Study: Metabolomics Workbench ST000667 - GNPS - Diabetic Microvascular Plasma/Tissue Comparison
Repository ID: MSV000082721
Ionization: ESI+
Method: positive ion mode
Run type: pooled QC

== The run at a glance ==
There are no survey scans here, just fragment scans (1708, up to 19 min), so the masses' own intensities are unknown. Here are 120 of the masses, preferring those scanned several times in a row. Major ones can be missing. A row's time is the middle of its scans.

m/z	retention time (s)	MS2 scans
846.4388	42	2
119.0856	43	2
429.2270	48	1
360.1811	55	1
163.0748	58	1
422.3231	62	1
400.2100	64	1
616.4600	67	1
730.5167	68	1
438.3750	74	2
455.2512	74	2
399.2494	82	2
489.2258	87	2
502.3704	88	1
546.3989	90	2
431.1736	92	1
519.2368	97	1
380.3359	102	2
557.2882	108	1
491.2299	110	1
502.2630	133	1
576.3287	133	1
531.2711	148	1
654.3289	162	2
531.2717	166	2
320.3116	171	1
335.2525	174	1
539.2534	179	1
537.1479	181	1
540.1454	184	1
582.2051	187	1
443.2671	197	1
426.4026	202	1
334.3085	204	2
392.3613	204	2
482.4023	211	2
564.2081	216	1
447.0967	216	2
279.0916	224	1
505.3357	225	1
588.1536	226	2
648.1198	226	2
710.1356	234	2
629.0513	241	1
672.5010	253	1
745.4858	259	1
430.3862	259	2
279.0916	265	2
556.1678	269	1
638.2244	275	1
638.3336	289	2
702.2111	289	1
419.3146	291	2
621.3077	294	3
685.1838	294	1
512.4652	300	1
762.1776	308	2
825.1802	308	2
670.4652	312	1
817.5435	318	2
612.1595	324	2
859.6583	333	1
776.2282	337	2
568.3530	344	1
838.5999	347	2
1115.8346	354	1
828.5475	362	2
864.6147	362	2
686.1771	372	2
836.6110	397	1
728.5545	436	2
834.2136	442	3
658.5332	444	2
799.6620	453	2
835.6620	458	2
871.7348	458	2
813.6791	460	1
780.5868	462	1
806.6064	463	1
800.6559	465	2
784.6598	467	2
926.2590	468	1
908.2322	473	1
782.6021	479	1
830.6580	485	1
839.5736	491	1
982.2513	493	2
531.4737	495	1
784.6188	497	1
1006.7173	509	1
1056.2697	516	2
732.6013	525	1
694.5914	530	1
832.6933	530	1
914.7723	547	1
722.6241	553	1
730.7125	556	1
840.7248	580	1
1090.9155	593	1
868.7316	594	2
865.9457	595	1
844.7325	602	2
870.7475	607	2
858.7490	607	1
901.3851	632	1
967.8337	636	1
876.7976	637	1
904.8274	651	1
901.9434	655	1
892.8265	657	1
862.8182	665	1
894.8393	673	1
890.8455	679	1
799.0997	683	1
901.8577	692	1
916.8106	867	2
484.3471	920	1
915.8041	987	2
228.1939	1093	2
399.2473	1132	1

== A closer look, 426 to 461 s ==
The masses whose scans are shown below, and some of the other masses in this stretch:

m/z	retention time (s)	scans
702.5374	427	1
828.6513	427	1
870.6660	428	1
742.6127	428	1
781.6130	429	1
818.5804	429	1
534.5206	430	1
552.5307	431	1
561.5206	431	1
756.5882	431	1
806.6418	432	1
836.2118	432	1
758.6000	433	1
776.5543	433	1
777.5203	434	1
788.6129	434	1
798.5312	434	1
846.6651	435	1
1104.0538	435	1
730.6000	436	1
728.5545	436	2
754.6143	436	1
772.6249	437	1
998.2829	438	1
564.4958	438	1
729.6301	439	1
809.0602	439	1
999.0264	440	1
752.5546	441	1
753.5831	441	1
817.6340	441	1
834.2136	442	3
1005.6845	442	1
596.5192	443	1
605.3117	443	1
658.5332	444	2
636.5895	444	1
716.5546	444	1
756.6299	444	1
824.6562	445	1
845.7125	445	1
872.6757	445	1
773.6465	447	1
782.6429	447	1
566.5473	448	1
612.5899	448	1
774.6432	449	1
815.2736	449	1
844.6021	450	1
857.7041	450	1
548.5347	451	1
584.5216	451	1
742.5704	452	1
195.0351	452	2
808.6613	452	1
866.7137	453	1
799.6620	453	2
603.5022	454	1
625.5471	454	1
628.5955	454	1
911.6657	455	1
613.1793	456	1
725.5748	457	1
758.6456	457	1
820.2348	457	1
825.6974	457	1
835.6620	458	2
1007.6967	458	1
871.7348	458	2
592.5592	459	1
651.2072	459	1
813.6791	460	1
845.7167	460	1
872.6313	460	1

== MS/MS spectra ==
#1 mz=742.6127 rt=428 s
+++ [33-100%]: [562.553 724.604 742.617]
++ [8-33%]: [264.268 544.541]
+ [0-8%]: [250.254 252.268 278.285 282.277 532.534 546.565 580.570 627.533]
HexCer 18:1;O2/19:0, C43H83NO8, [M+H]+; hexosylceramide by its class-specific fragments.
Peak assignments:
  264.268 = C18H34N+
  544.541 = C37H70NO+
  562.553 = C37H72NO2+
  627.533 = C41H71O4+
  724.604 = C43H82NO7+ (H2O lost)
  742.617 = C43H84NO8+ precursor

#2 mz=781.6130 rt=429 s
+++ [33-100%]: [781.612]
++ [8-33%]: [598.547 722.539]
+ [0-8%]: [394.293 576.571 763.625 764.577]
Best ion formula, uncertain: C43H87N2NaO6P+. A better scan would help confirm this.

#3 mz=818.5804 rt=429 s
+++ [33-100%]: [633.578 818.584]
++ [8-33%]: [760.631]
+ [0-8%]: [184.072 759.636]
Best ion formula, uncertain: C44H85NO10P+. Class: Glycerophospholipids.
Peak assignments:
  184.072 = C5H15NO4P+
  818.584 = C44H85NO10P+ precursor

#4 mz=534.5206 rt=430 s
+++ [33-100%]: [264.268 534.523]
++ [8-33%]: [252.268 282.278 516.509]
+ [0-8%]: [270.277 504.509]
Ion formula C35H68NO2+; adduct and structure open. Class: Sphingolipids.
Peak assignments:
  252.268 = C17H34N+
  264.268 = C18H34N+
  282.278 = C18H36NO+
  534.523 = C35H68NO2+ precursor

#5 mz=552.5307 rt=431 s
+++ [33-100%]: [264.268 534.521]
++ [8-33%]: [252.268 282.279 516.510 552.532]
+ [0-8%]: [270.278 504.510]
Cer 18:1;O2/17:0, C35H69NO3, [M+H]+; ceramide by its class-specific fragments.
Peak assignments:
  252.268 = C17H34N+
  264.268 = C18H34N+
  282.279 = C18H36NO+
  504.510 = C34H66NO+ (CH4O2 lost)
  516.510 = C35H66NO+ (2 H2O lost)
  534.521 = C35H68NO2+ (H2O lost)
  552.532 = C35H70NO3+ precursor

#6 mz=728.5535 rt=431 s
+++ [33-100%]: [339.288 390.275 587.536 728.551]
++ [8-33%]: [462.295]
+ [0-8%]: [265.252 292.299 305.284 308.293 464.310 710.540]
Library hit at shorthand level: PE O-36:3 | C41H78NO7P | [M+H]+. Belongs to ether phosphatidylethanolamine.
Peak assignments:
  265.252 = C18H33O+
  292.299 = C20H38N+
  305.284 = C21H37O+
  308.293 = C20H38NO+
  339.288 = C21H39O3+
  390.275 = C20H41NO4P+
  462.295 = C23H45NO6P+
  464.310 = C23H47NO6P+
  587.536 = C39H71O3+
  728.551 = C41H79NO7P+ precursor

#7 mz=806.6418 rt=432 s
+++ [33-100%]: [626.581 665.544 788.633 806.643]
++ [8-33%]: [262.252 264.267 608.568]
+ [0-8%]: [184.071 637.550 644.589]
Ion C48H88NO8+, likely [M+H]+ of C48H87NO8; structure open. Class: Sphingolipids.
Peak assignments:
  262.252 = C18H32N+
  264.267 = C18H34N+
  788.633 = C48H86NO7+ (H2O lost)
  806.643 = C48H88NO8+ precursor

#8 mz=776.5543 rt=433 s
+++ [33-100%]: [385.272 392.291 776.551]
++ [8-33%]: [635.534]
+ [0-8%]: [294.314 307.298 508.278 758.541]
Level 3: C45H78NO7P | [M+H]+ | PE O-40:7 or isomer. Class: ether phosphatidylethanolamine.
Peak assignments:
  294.314 = C20H40N+
  307.298 = C21H39O+
  392.291 = C20H43NO4P+
  776.551 = C45H79NO7P+ precursor

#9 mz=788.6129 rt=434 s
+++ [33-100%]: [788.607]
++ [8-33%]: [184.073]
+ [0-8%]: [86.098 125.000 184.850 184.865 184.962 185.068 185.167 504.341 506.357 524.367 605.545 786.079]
Level 3: PC 36:1 | C44H86NO8P | [M+H]+. Sum composition; the individual chains are not resolved.
Peak assignments:
  125.000 = C2H6O4P+
  184.073 = C5H15NO4P+
  524.367 = C26H55NO7P+
  788.607 = C44H87NO8P+ precursor

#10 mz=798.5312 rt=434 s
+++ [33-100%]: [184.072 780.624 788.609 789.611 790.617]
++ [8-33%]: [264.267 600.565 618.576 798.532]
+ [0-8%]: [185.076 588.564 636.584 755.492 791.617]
Appears at about the same time as scan 8, and together they fit one molecule, C45H78NO7P, as [M+H]+ there and [M+Na]+ here. The ion is then C45H78NNaO7P+.

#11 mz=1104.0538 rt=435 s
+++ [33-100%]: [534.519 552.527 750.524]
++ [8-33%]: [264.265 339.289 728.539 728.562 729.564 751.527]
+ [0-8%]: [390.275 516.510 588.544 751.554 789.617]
Comes out with scan 5, and together they fit one molecule, C35H69NO3, as [M+H]+ there and [2M+H]+ here. That would make the ion C70H139N2O6+.

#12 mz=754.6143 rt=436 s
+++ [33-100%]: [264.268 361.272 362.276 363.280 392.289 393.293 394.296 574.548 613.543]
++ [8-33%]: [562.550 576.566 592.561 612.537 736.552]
hexosylceramide; HexCer 18:1;O2/20:1; C44H83NO8; [M+H]+.
Peak assignments:
  264.268 = C18H34N+
  361.272 = C23H37O3+
  394.296 = C23H40NO4+
  576.566 = C38H74NO2+
  592.561 = C38H74NO3+
  613.543 = C37H73O6+

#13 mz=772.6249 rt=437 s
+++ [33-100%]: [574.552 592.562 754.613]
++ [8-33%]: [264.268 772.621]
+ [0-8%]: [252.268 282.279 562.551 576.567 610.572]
[M+H]+ of HexCer 38:1;O3, C44H85NO9.
Peak assignments:
  264.268 = C18H34N+
  562.551 = C37H72NO2+
  574.552 = C38H72NO2+
  576.567 = C38H74NO2+
  592.562 = C38H74NO3+
  754.613 = C44H84NO8+ (H2O lost)
  772.621 = C44H86NO9+ precursor

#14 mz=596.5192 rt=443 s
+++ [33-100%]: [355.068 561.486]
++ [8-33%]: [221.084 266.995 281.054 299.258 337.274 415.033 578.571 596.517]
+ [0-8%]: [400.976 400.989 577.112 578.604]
Formula only (level 4): ion C36H70NO5+; adduct uncertain.
Peak assignments:
  299.258 = C18H35O3+
  337.274 = C21H37O3+
  561.486 = C36H65O4+ (H2O + NH3 lost)

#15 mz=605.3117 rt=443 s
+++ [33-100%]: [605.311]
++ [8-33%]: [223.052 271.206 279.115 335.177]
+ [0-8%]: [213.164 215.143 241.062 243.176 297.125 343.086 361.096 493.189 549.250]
Formula C33H50O6P2, ion [M+H]+. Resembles Bis (2,4-di-tert-butylphenyl) pentaerythritol diphosphite (CC(C)(C)c1ccc(OP2OCC3(CO2)COP(Oc2ccc(C(C)(C)C)cc2C(C)(C)C)OC3)c(C(C)(C)C)c1) but not peak for peak; possibly an isomer.
Peak assignments:
  213.164 = C16H21+
  215.143 = C15H19O+
  243.176 = C17H23O+
  271.206 = C19H27O+
  335.177 = C19H28O3P+
  605.311 = C33H51O6P2+ precursor

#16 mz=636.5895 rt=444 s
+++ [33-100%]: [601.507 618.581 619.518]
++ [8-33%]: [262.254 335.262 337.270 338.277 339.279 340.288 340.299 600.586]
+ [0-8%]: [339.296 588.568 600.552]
A weak lead: Cer 40:2;O3, C40H77NO4, [M+H]+.

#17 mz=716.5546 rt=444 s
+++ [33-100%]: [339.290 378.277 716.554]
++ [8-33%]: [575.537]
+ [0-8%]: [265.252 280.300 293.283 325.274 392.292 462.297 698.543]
Ion C40H79NO7P+, likely [M+H]+ of C40H78NO7P; structure open. Class: Glycerophospholipids.
Peak assignments:
  280.300 = C19H38N+
  293.283 = C20H37O+
  325.274 = C20H37O3+
  339.290 = C21H39O3+
  462.297 = C23H45NO6P+
  575.537 = C38H71O3+
  716.554 = C40H79NO7P+ precursor

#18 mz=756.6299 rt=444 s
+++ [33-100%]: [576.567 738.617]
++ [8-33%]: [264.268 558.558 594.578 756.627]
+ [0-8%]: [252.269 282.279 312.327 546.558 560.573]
Ion formula C44H86NO8+; adduct and structure open. Class: Sphingolipids.
Peak assignments:
  252.269 = C17H34N+
  264.268 = C18H34N+
  282.279 = C18H36NO+
  546.558 = C37H72NO+
  558.558 = C38H72NO+
  560.573 = C38H74NO+
  576.567 = C38H74NO2+
  594.578 = C38H76NO3+
  756.627 = C44H86NO8+ precursor

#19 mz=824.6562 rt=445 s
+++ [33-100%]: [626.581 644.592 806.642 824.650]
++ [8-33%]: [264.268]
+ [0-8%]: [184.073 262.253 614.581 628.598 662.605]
Ion formula C48H90NO9+; adduct and structure open.

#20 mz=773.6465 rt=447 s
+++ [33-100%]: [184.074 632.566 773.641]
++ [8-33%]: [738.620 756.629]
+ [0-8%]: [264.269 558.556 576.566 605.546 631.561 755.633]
Lipid: SM 39:1;O2 (C44H89N2O6P, [M+H]+).
Peak assignments:
  184.074 = C5H15NO4P+
  264.269 = C18H34N+
  738.620 = C44H85NO5P+ (H2O + NH3 lost)
  756.629 = C44H87NO6P+ (NH3 lost)

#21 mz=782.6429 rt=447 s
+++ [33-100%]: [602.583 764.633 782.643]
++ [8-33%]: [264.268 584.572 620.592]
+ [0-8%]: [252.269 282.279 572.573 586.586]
Ion formula C46H88NO8+; adduct and structure open. Class: Sphingolipids.
Peak assignments:
  264.268 = C18H34N+
  602.583 = C40H76NO2+
  620.592 = C40H78NO3+
  764.633 = C46H86NO7+ (H2O lost)
  782.643 = C46H88NO8+ precursor

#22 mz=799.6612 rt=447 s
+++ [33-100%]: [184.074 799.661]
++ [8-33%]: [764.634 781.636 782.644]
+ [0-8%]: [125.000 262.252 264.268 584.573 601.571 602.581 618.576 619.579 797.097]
Fragments are those of a sphingomyelin. Mass fits SM 41:2;O2, C46H91N2O6P, as [M+H]+. Only the total of carbons and double bonds is known.
Peak assignments:
  184.074 = C5H15NO4P+
  264.268 = C18H34N+
  764.634 = C46H87NO5P+ (H2O + NH3 lost)
  782.644 = C46H89NO6P+ (NH3 lost)
  799.661 = C46H92N2O6P+ precursor

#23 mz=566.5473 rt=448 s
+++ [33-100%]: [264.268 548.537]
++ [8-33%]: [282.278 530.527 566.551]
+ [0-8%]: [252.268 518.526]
Fragments are those of a ceramide. Mass fits Cer 18:1;O2/18:0, C36H71NO3, as [M+H]+.
Peak assignments:
  252.268 = C17H34N+
  264.268 = C18H34N+
  282.278 = C18H36NO+
  530.527 = C36H68NO+ (2 H2O lost)
  548.537 = C36H70NO2+ (H2O lost)
  566.551 = C36H72NO3+ precursor

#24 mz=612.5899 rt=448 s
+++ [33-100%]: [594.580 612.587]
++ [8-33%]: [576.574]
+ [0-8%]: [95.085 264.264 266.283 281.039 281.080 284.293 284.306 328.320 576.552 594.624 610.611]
Ion formula C38H78NO4+; adduct and structure open. Class: Sphingolipids.
Peak assignments:
  95.085 = C7H11+
  266.283 = C18H36N+
  284.293 = C18H38NO+
  328.320 = C20H42NO2+
  576.574 = C38H74NO2+ (2 H2O lost)
  594.580 = C38H76NO3+ (H2O lost)
  612.587 = C38H78NO4+ precursor

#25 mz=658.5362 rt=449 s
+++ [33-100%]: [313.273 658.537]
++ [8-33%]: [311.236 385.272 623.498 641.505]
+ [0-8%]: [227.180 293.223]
DG 16:0_22:6, C41H68O5, [M+NH4]+; diacylglycerol by its class-specific fragments. Double-bond positions are not determined.
Peak assignments:
  311.236 = C22H31O+
  313.273 = C19H37O3+
  385.272 = C25H37O3+
  658.537 = C41H72NO5+ precursor

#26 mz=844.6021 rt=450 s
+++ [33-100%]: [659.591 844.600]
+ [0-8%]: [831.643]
Fragments are those of a phosphatidylserine. Mass fits PS 40:2, C46H86NO10P, as [M+H]+.

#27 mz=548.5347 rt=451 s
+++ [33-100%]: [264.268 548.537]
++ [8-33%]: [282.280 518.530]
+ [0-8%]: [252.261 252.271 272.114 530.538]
Appears at about the same time as scan 23, and the two masses fit one molecule, C36H71NO3, as [M+H]+ there and [M+H-H2O]+ here. So this ion is probably C36H70NO2+.
Peak assignments:
  264.268 = C18H34N+
  282.280 = C18H36NO+
  518.530 = C35H68NO+ (CH2O lost)
  548.537 = C36H70NO2+ precursor

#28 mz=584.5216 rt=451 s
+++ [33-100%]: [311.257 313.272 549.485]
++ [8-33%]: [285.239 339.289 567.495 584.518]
Fragments are those of a diacylglycerol. Mass fits DG 16:0_16:1, C35H66O5, as [M+NH4]+.
Peak assignments:
  311.257 = C19H35O3+
  313.272 = C19H37O3+
  339.289 = C21H39O3+
  549.485 = C35H65O4+ (H2O + NH3 lost)
  567.495 = C35H67O5+ (NH3 lost)
  584.518 = C35H70NO5+ precursor

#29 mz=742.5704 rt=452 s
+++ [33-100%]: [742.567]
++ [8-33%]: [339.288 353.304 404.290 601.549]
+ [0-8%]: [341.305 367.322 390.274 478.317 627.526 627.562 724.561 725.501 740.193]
Ion C42H81NO7P+, likely [M+H]+ of C42H80NO7P; structure open. Class: Glycerophospholipids.
Peak assignments:
  339.288 = C21H39O3+
  341.305 = C21H41O3+
  353.304 = C22H41O3+
  367.322 = C23H43O3+
  390.274 = C20H41NO4P+
  404.290 = C21H43NO4P+
  724.561 = C42H79NO6P+ (H2O lost)
  742.567 = C42H81NO7P+ precursor

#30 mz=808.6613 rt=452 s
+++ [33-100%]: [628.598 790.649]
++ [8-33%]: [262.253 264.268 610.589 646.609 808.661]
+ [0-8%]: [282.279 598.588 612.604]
Ion C48H90NO8+, likely [M+H]+ of C48H89NO8; structure open. Class: Sphingolipids.
Peak assignments:
  262.253 = C18H32N+
  264.268 = C18H34N+
  646.609 = C42H80NO3+
  790.649 = C48H88NO7+ (H2O lost)
  808.661 = C48H90NO8+ precursor

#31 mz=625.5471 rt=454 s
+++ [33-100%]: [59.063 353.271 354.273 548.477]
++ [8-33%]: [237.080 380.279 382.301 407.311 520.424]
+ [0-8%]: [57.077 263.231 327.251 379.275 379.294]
Ion formula C37H73N2O5+; adduct and structure open. This ion alone may not settle the call.

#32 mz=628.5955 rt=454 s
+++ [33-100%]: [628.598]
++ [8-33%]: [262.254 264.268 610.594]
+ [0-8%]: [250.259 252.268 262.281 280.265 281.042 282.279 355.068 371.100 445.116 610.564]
Ion formula C42H78NO2+; adduct and structure open.
Peak assignments:
  252.268 = C17H34N+
  262.254 = C18H32N+
  264.268 = C18H34N+
  280.265 = C18H34NO+
  282.279 = C18H36NO+
  610.594 = C42H76NO+ (H2O lost)
  628.598 = C42H78NO2+ precursor

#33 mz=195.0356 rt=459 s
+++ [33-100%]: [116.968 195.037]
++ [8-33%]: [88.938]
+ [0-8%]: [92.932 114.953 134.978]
Likely inorganic or metal-containing ion.

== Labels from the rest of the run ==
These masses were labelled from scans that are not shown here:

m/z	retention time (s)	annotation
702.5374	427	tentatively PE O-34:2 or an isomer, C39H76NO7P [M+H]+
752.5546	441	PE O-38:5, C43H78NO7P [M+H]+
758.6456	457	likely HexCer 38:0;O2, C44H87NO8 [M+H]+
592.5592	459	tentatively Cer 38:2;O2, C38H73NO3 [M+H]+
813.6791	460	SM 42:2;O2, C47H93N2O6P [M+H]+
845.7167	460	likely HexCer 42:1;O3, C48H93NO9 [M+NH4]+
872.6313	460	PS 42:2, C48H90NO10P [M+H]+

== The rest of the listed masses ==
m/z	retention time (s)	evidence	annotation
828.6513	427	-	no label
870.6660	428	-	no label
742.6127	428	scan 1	HexCer 18:1;O2/19:0, C43H83NO8 [M+H]+
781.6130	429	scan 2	tentatively C43H87N2NaO6P+
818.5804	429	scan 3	tentatively C44H85NO10P+
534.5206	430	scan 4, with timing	probably [M+H-H2O]+ of the molecule that gives 552.5307 (Cer 18:1;O2/17:0)
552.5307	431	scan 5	Cer 18:1;O2/17:0, C35H69NO3 [M+H]+
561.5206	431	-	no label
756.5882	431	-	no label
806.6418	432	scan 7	probably C48H87NO8 [M+H]+
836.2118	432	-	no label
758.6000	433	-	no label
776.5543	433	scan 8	tentatively PE O-40:7 or an isomer, C45H78NO7P [M+H]+
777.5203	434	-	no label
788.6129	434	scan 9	PC 36:1, C44H86NO8P [M+H]+
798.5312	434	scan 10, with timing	probably [M+Na]+ of the molecule that gives 776.5543 (tentatively PE O-40:7 or an isomer)
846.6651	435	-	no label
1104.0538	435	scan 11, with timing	probably [2M+H]+ of the molecule that gives 552.5307 (Cer 18:1;O2/17:0)
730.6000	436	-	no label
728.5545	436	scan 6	putatively PE O-36:3, C41H78NO7P [M+H]+
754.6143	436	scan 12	HexCer 18:1;O2/20:1, C44H83NO8 [M+H]+
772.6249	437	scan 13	HexCer 38:1;O3, C44H85NO9 [M+H]+
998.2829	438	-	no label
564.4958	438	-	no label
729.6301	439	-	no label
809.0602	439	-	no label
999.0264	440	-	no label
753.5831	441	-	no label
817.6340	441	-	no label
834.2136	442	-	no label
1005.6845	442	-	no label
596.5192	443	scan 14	C36H70NO5+
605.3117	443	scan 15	tentatively Bis (2,4-di-tert-butylphenyl) pentaerythritol diphosphite or an isomer, C33H50O6P2 [M+H]+, usually a lab contaminant
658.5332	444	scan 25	DG 16:0_22:6, C41H68O5 [M+NH4]+
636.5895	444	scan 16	tentatively Cer 40:2;O3, C40H77NO4 [M+H]+
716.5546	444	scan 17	probably C40H78NO7P [M+H]+
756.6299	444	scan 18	C44H86NO8+
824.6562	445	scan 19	probably C48H90NO9+
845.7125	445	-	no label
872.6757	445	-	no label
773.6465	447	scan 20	SM 39:1;O2, C44H89N2O6P [M+H]+
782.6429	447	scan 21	C46H88NO8+
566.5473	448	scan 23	Cer 18:1;O2/18:0, C36H71NO3 [M+H]+
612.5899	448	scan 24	C38H78NO4+
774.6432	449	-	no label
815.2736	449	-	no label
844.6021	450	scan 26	PS 40:2, C46H86NO10P [M+H]+
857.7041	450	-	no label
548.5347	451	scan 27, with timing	probably [M+H-H2O]+ of the molecule that gives 566.5473 (Cer 18:1;O2/18:0)
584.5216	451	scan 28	DG 16:0_16:1, C35H66O5 [M+NH4]+
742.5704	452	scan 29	probably C42H80NO7P [M+H]+
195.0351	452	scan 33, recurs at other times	probably an inorganic or metal-containing ion (perhaps background, or a peak's tail)
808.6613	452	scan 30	probably C48H89NO8 [M+H]+
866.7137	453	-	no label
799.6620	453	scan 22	SM 41:2;O2, C46H91N2O6P [M+H]+
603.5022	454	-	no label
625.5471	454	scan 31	probably C37H73N2O5+
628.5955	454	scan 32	C42H78NO2+
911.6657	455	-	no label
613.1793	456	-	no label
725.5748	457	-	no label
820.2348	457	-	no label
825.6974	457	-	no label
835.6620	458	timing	probably [M+Na]+ of the molecule that gives 813.6791 (SM 42:2;O2)
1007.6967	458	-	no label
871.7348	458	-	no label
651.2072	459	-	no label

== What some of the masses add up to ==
- At 431 s, 3 masses probably come from one molecule, Cer 18:1;O2/17:0 (C35H69NO3): 552.5307 [M+H]+, 534.5206 [M+H-H2O]+ and 1104.0538 [2M+H]+.
- At 433 s, 2 masses probably come from one molecule, tentatively PE O-40:7 or an isomer (C45H78NO7P): 776.5543 [M+H]+ and 798.5312 [M+Na]+.
- At 448 s, 2 masses probably come from one molecule, Cer 18:1;O2/18:0 (C36H71NO3): 566.5473 [M+H]+ and 548.5347 [M+H-H2O]+.
- At 460 s, 2 masses probably come from one molecule, SM 42:2;O2 (C47H93N2O6P): 813.6791 [M+H]+ and 835.6620 [M+Na]+.